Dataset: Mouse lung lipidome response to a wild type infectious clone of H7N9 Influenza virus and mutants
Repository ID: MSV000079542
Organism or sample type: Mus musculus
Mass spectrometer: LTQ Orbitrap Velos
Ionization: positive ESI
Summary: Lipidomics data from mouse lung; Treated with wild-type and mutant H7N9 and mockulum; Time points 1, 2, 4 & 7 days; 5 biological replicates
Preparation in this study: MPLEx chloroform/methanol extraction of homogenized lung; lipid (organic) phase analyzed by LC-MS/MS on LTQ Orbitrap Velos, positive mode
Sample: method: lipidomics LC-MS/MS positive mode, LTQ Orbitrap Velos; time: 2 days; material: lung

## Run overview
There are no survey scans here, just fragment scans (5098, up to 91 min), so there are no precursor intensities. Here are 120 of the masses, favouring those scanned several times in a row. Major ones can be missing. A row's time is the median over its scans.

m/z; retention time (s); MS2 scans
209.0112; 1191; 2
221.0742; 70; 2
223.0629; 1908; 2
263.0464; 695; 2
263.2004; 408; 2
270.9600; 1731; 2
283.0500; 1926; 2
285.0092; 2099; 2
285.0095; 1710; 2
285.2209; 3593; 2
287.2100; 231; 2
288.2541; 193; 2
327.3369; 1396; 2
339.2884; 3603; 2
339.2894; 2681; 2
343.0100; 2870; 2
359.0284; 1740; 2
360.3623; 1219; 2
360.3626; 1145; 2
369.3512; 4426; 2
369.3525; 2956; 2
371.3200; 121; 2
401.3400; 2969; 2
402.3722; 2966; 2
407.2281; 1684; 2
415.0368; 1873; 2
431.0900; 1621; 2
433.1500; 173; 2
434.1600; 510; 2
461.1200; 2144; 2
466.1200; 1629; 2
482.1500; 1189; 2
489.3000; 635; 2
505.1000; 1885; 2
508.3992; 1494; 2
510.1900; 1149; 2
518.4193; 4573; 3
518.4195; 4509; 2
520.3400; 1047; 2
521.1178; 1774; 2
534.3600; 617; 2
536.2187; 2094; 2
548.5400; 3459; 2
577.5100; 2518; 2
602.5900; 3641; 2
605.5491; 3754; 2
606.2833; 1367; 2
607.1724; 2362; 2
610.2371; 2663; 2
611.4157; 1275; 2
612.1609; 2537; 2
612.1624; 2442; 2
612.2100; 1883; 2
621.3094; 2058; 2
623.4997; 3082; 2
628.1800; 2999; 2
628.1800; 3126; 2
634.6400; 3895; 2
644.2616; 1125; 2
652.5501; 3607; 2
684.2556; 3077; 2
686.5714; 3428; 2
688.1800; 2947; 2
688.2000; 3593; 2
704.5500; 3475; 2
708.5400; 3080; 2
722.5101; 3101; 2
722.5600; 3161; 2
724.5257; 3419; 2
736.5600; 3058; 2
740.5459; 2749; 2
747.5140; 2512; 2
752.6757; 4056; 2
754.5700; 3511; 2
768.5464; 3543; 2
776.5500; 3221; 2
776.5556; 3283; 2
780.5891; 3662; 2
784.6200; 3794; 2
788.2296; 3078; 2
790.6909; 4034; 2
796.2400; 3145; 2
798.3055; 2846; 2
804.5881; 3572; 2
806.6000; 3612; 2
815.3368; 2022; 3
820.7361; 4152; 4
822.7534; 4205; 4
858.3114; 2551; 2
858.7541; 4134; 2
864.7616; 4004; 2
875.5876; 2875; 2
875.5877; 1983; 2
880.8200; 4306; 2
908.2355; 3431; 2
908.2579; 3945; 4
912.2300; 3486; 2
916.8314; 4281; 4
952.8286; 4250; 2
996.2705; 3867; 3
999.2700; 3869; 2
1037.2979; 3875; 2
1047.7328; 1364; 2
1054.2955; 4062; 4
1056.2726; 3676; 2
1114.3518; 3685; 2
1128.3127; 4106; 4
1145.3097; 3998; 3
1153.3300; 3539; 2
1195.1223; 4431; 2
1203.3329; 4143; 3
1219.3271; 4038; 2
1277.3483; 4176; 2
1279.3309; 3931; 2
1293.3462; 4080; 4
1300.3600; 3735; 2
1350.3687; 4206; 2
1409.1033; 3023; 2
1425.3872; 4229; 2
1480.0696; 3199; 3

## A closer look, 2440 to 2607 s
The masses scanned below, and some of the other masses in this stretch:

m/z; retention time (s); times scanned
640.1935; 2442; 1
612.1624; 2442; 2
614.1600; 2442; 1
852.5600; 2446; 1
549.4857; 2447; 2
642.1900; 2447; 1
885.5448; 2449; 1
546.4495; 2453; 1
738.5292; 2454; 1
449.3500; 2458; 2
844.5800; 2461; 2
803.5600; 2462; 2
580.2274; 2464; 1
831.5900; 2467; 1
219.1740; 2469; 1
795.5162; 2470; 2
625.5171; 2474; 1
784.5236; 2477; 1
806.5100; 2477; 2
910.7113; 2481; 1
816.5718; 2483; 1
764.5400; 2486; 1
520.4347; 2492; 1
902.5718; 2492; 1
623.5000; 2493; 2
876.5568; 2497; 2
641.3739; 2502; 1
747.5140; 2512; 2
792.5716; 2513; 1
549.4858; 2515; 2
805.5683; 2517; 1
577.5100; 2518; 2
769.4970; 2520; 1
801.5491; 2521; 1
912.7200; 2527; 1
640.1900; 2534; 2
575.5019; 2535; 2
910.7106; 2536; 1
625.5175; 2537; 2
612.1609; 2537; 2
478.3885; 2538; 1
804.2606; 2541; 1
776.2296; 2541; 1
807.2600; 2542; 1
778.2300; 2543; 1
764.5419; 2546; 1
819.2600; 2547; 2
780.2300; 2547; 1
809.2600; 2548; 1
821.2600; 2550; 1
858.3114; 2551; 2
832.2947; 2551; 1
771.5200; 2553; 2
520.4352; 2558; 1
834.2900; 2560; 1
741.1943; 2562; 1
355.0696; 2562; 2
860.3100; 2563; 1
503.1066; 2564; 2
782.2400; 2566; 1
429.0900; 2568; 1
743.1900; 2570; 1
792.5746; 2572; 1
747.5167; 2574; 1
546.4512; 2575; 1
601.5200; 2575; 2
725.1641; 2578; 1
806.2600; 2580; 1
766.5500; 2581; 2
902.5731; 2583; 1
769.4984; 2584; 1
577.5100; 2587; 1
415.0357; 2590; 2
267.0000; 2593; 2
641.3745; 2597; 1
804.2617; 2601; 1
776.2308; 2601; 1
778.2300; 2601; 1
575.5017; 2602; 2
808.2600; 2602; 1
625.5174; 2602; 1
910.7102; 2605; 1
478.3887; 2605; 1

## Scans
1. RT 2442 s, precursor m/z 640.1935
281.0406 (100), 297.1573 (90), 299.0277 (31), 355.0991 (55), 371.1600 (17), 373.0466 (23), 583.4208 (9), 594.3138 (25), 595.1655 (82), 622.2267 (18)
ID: Unassigned.

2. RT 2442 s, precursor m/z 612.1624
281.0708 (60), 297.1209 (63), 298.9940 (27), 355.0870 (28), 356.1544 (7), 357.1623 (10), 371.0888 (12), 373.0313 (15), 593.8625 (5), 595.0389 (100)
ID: Likely siloxane background ion. A better scan would help confirm this.

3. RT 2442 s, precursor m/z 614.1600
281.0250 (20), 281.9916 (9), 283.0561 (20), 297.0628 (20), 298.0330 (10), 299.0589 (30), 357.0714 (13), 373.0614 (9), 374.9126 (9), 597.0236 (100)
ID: Likely siloxane background ion. A better scan would help confirm this.

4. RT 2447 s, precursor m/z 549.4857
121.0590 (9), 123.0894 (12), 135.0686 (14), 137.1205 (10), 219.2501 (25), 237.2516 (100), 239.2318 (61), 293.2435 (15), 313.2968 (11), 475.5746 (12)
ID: Composition C35H65O4+; not identified further. A better scan would help confirm this.

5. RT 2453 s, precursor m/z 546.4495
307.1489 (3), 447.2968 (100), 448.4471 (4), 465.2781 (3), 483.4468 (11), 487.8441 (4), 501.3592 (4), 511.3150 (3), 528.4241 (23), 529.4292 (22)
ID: Ion formula probably C34H60NO4+. A better scan would help confirm this. Some main peaks are unassigned, so the spectrum may be mixed.

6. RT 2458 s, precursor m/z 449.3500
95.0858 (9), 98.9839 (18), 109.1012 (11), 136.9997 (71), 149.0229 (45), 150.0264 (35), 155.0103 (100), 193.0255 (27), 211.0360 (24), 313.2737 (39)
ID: Low-mass fragments fit 109.1012 C8H13+, 95.0858 C7H11+.

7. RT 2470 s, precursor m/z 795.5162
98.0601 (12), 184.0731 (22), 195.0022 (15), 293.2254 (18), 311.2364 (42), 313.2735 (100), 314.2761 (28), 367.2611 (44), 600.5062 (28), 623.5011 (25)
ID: Ion C44H76O10P+, likely [M+H-H2O]+ of C44H77O11P; structure open. Likely class: Glycerophospholipids.
Peak formulas, by exact mass:
311.2364 C22H31O+
313.2735 C19H37O3+
367.2611 C18H40O5P+

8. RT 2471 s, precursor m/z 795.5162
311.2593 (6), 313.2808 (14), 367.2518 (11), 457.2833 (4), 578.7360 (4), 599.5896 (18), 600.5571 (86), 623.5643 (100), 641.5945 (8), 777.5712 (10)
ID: Composition C44H76O10P+; not identified further. A better scan would help confirm this. Some main peaks are unassigned, so the spectrum may be mixed.

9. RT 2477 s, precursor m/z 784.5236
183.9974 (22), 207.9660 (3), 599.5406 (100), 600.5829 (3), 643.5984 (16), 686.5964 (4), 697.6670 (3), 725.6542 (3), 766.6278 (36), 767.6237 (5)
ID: Ion formula probably C48H70N3O6+. Another ion of the same compound would help confirm this.

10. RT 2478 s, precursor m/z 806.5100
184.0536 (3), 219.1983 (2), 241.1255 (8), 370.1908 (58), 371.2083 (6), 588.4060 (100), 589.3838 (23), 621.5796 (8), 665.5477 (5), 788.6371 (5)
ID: Ion C48H69N3NaO6+, likely [M+Na]+ of C48H69N3O6; structure open. Likely class: Benzene and substituted derivatives. A better scan would help confirm this.
Peak formulas, by exact mass:
371.2083 C23H28N2NaO+
588.4060 C38H54NO4+

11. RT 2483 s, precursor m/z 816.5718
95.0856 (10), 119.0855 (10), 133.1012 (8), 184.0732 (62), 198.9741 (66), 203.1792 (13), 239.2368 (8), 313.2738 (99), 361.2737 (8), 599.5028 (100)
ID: Low-mass fragments fit 133.1012 C10H13+, 119.0855 C9H11+, 95.0856 C7H11+.

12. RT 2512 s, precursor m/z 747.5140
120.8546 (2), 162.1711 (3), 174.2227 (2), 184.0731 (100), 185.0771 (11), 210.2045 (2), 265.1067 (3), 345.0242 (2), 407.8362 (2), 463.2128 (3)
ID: Tentative formulas, best first: C42H71N2O9+ 0.09.

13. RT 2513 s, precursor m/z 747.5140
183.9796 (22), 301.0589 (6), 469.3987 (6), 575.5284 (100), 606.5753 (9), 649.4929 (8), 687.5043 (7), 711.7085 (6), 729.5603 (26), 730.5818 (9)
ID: Ion formula probably C40H76O10P+. A better scan would help confirm this.

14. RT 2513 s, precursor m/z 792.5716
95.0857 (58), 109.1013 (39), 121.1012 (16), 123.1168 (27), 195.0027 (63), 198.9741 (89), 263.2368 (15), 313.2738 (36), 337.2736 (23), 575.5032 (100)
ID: Ion formula probably C42H83NO10P+.
Peak formulas, by exact mass:
95.0857 C7H11+
109.1013 C8H13+
121.1012 C9H13+
123.1168 C9H15+
263.2368 C18H31O+
313.2738 C19H37O3+
337.2736 C21H37O3+
575.5032 C37H67O4+

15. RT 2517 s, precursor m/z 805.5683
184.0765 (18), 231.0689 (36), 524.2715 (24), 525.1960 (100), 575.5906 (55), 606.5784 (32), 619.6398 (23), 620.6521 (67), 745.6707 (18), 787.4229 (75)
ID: Ion formula probably C42H82N2O10P+.

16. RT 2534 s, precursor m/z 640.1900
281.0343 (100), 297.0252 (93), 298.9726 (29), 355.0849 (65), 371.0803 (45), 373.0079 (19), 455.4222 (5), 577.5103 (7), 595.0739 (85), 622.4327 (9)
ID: Likely siloxane background ion. A better scan would help confirm this.

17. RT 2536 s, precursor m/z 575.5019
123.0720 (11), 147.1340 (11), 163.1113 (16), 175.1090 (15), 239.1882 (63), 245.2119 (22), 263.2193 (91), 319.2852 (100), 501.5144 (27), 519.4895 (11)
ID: Ion formula probably C37H67O4+.

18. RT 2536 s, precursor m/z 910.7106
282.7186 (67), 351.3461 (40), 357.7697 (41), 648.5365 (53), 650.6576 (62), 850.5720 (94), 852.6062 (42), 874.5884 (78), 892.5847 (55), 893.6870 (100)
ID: Precursor loses NH3 to 893.6870.

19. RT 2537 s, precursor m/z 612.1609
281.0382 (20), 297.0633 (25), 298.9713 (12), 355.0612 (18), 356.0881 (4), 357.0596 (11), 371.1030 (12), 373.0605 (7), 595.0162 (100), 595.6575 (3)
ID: Likely siloxane background ion. A better scan would help confirm this.

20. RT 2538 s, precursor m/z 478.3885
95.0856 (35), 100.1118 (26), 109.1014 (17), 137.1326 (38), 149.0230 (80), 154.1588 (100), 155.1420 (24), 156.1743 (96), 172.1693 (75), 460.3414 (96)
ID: Ion formula probably C29H52NO4+. A better scan would help confirm this.
Peak formulas, by exact mass:
95.0856 C7H11+
100.1118 C6H14N+
109.1014 C8H13+
137.1326 C10H17+
149.0230 C8H5O3+
154.1588 C10H20N+
156.1743 C10H22N+
172.1693 C10H22NO+

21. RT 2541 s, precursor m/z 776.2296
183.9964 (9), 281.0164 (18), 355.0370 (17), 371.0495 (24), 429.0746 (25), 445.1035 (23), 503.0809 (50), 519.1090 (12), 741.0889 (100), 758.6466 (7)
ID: Likely siloxane background ion. A better scan would help confirm this.

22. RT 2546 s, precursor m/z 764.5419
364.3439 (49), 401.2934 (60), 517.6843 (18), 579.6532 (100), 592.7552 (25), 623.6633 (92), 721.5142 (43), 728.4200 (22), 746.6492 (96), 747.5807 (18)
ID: Ion formula probably C40H79NO10P+. Some main peaks are unassigned, so the spectrum may be mixed.

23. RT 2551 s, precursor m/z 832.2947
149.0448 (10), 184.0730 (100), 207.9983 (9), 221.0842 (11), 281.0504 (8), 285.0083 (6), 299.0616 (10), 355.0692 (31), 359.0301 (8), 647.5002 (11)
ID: Likely siloxane background ion.

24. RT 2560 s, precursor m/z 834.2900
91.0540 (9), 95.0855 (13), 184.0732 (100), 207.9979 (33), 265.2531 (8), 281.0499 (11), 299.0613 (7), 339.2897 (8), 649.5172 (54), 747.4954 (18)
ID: Low-mass fragments fit 95.0855 C7H11+, 91.0540 C7H7+.

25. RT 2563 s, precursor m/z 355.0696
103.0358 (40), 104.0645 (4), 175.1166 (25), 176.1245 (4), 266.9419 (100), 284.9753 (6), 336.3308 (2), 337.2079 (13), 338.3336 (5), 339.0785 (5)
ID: Likely siloxane background ion. A better scan would help confirm this.

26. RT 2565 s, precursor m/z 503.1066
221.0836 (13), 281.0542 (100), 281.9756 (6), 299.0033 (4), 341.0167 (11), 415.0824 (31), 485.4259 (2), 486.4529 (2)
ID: Likely siloxane background ion. A better scan would help confirm this.

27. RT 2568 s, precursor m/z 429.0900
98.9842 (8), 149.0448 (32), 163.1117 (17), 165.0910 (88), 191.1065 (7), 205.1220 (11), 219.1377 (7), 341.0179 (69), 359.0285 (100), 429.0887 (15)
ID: Likely siloxane background ion.

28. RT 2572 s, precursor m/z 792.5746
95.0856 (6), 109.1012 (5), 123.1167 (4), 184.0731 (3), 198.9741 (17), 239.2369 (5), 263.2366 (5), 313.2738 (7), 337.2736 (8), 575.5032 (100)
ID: Ion formula probably C42H83NO10P+.
Peak formulas, by exact mass:
95.0856 C7H11+
109.1012 C8H13+
239.2369 C16H31O+
263.2366 C18H31O+
313.2738 C19H37O3+
337.2736 C21H37O3+
575.5032 C37H67O4+

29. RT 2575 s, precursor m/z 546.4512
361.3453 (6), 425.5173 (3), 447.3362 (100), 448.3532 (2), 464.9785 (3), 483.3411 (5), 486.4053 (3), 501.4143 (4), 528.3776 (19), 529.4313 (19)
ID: Ion formula probably C34H60NO4+.
Peak formulas, by exact mass:
361.3453 C25H45O+
447.3362 C27H45NO4+•

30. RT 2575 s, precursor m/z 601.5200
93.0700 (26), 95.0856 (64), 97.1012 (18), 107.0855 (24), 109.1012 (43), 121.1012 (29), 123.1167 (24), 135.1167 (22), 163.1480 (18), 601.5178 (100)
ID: Ion C39H69O4+, likely [M+H-H2O]+ of C39H70O5; structure open.
Peak formulas, by exact mass:
93.0700 C7H9+
95.0856 C7H11+
97.1012 C7H13+
107.0855 C8H11+
109.1012 C8H13+
121.1012 C9H13+
123.1167 C9H15+
135.1167 C10H15+
163.1480 C12H19+
601.5178 C39H69O4+ precursor

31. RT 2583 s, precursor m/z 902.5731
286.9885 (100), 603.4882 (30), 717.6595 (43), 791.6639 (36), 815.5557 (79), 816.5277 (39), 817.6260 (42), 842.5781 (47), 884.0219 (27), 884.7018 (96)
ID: Ion formula probably C47H85NO13P+.

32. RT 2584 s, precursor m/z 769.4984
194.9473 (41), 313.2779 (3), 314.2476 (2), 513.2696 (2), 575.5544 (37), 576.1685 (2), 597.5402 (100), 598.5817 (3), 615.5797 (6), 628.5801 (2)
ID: Ion formula probably C40H75NaO10P+.
Peak formulas, by exact mass:
597.5402 C37H74O3P+

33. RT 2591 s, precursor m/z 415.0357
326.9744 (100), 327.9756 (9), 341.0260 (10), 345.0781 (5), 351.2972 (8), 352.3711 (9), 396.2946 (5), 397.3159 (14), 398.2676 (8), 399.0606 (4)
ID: Likely inorganic or metal-containing ion. A better scan would help confirm this.

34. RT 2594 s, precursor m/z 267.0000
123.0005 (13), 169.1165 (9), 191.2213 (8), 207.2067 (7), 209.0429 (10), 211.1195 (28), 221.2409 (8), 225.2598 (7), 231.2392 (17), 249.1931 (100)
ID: Likely inorganic or metal-containing ion. A better scan would help confirm this.

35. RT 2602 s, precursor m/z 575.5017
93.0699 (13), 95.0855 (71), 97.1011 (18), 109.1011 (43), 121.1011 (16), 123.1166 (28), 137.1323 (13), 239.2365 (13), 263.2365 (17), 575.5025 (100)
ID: Ion formula probably C37H67O4+.
Peak formulas, by exact mass:
93.0699 C7H9+
95.0855 C7H11+
97.1011 C7H13+
109.1011 C8H13+
121.1011 C9H13+
123.1166 C9H15+
137.1323 C10H17+
239.2365 C16H31O+
263.2365 C18H31O+
575.5025 C37H67O4+ precursor

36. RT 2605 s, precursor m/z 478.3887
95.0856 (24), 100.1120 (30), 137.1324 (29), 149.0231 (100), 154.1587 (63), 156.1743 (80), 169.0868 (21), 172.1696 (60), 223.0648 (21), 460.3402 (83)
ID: Ion formula probably C29H52NO4+. A better scan would help confirm this.
Peak formulas, by exact mass:
95.0856 C7H11+
100.1120 C6H14N+
137.1324 C10H17+
149.0231 C8H5O3+
154.1587 C10H20N+
156.1743 C10H22N+
169.0868 C9H13O3+
172.1696 C10H22NO+

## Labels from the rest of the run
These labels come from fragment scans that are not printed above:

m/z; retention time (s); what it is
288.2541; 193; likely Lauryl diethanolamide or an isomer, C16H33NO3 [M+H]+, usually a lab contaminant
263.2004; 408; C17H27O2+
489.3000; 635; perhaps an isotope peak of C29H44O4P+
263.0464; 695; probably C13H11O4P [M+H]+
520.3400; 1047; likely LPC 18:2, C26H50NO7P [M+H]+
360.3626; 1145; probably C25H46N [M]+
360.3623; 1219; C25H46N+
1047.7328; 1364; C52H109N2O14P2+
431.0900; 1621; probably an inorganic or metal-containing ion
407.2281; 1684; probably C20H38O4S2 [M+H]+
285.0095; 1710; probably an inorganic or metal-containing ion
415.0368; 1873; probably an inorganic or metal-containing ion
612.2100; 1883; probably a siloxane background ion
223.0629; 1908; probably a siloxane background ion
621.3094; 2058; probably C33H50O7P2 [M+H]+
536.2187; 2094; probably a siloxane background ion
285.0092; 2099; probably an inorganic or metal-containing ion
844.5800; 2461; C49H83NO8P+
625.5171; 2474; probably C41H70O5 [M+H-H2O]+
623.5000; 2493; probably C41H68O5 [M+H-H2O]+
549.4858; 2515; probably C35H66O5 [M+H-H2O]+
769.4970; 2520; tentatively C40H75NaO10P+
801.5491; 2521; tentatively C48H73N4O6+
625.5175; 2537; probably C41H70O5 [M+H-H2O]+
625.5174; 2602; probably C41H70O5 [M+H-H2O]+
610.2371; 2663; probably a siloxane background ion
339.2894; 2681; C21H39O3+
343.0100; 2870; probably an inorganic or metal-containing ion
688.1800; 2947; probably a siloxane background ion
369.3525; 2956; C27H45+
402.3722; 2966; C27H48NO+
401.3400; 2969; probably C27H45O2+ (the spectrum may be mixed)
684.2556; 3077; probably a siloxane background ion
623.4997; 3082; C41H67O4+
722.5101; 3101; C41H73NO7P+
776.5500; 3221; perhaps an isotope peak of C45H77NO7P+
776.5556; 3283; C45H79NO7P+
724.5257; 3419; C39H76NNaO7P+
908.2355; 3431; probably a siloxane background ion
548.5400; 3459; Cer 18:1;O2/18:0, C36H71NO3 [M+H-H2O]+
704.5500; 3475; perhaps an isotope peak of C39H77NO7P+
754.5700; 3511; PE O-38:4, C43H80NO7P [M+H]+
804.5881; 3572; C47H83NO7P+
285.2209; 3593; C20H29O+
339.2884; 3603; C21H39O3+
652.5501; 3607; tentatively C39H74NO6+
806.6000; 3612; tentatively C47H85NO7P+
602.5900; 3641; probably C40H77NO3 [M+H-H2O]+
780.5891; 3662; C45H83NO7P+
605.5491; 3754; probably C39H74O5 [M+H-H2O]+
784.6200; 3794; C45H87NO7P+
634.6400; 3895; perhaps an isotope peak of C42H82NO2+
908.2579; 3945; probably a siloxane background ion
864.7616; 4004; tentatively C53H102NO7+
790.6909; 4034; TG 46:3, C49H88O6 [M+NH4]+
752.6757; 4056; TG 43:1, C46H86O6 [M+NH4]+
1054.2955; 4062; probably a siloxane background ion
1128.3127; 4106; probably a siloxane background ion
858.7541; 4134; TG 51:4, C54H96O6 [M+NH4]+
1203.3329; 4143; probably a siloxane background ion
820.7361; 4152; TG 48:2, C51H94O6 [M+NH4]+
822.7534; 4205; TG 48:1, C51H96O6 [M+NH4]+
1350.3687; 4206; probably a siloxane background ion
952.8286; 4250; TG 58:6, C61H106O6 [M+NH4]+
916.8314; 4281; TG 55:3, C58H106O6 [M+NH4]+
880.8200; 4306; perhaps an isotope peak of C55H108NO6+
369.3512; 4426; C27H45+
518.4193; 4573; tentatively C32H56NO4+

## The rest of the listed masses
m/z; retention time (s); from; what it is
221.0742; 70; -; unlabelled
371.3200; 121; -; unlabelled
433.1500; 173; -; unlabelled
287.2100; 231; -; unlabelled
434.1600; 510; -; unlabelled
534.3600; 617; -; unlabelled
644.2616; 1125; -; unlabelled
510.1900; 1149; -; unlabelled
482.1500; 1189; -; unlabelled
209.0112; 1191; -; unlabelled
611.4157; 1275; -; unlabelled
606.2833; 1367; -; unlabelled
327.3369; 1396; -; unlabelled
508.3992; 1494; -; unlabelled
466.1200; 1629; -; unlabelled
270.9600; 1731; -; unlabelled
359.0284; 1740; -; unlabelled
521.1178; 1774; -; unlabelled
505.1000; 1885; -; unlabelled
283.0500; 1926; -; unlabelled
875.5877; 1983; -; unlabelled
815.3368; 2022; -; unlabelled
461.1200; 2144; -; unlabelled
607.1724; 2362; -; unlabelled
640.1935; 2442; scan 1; unlabelled
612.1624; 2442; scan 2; probably a siloxane background ion
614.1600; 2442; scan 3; probably a siloxane background ion
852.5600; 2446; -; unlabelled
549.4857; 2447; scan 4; probably C35H65O4+
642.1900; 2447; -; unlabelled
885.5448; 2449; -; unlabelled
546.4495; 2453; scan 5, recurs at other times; tentatively C34H60NO4+ (the spectrum may be mixed) (perhaps background, or a peak's tail)
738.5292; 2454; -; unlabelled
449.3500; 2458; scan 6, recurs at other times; unlabelled (perhaps background, or a peak's tail)
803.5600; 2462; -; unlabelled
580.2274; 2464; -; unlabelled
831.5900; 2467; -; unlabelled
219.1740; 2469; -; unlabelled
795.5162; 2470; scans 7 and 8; probably C44H77O11P [M+H-H2O]+
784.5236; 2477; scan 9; tentatively C48H70N3O6+
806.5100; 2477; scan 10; probably C48H69N3O6 [M+Na]+
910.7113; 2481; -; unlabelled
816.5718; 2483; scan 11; unlabelled
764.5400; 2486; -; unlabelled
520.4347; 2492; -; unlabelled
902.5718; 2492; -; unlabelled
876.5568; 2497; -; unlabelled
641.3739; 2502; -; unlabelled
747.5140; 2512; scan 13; tentatively C40H76O10P+
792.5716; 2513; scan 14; tentatively C42H83NO10P+
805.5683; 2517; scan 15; tentatively C42H82N2O10P+
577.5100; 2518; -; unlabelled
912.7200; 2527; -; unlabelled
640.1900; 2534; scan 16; probably a siloxane background ion
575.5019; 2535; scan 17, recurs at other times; tentatively C37H67O4+ (perhaps background, or a peak's tail)
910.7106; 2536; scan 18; unlabelled
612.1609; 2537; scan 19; probably a siloxane background ion
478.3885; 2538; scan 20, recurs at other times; tentatively C29H52NO4+ (perhaps background, or a peak's tail)
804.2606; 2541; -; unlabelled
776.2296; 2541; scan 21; probably a siloxane background ion
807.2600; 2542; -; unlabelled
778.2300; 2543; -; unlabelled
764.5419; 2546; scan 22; tentatively C40H79NO10P+ (the spectrum may be mixed)
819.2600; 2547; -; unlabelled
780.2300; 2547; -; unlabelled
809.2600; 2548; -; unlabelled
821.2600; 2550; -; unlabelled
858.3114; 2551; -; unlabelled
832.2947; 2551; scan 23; probably a siloxane background ion
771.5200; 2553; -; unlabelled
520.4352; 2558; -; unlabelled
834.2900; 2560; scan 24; unlabelled
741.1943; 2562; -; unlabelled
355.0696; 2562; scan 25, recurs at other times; probably a siloxane background ion (perhaps background, or a peak's tail)
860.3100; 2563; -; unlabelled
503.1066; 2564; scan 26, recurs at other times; probably a siloxane background ion (perhaps background, or a peak's tail)
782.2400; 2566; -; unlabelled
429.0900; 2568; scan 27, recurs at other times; probably a siloxane background ion (perhaps background, or a peak's tail)
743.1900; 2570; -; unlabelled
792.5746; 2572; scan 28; tentatively C42H83NO10P+
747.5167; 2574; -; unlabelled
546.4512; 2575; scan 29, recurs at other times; tentatively C34H60NO4+ (perhaps background, or a peak's tail)
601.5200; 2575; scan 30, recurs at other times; probably C39H70O5 [M+H-H2O]+ (perhaps background, or a peak's tail)
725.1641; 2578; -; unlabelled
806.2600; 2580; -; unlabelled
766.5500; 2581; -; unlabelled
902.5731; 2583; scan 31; tentatively C47H85NO13P+
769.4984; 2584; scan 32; tentatively C40H75NaO10P+
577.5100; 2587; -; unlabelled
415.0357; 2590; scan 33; probably an inorganic or metal-containing ion
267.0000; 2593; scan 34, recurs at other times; probably an inorganic or metal-containing ion (perhaps background, or a peak's tail)
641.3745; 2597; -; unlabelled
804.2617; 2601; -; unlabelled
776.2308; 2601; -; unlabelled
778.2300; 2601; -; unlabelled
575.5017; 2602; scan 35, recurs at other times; tentatively C37H67O4+ (perhaps background, or a peak's tail)
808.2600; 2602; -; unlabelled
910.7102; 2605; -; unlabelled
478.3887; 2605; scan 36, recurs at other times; tentatively C29H52NO4+ (perhaps background, or a peak's tail)
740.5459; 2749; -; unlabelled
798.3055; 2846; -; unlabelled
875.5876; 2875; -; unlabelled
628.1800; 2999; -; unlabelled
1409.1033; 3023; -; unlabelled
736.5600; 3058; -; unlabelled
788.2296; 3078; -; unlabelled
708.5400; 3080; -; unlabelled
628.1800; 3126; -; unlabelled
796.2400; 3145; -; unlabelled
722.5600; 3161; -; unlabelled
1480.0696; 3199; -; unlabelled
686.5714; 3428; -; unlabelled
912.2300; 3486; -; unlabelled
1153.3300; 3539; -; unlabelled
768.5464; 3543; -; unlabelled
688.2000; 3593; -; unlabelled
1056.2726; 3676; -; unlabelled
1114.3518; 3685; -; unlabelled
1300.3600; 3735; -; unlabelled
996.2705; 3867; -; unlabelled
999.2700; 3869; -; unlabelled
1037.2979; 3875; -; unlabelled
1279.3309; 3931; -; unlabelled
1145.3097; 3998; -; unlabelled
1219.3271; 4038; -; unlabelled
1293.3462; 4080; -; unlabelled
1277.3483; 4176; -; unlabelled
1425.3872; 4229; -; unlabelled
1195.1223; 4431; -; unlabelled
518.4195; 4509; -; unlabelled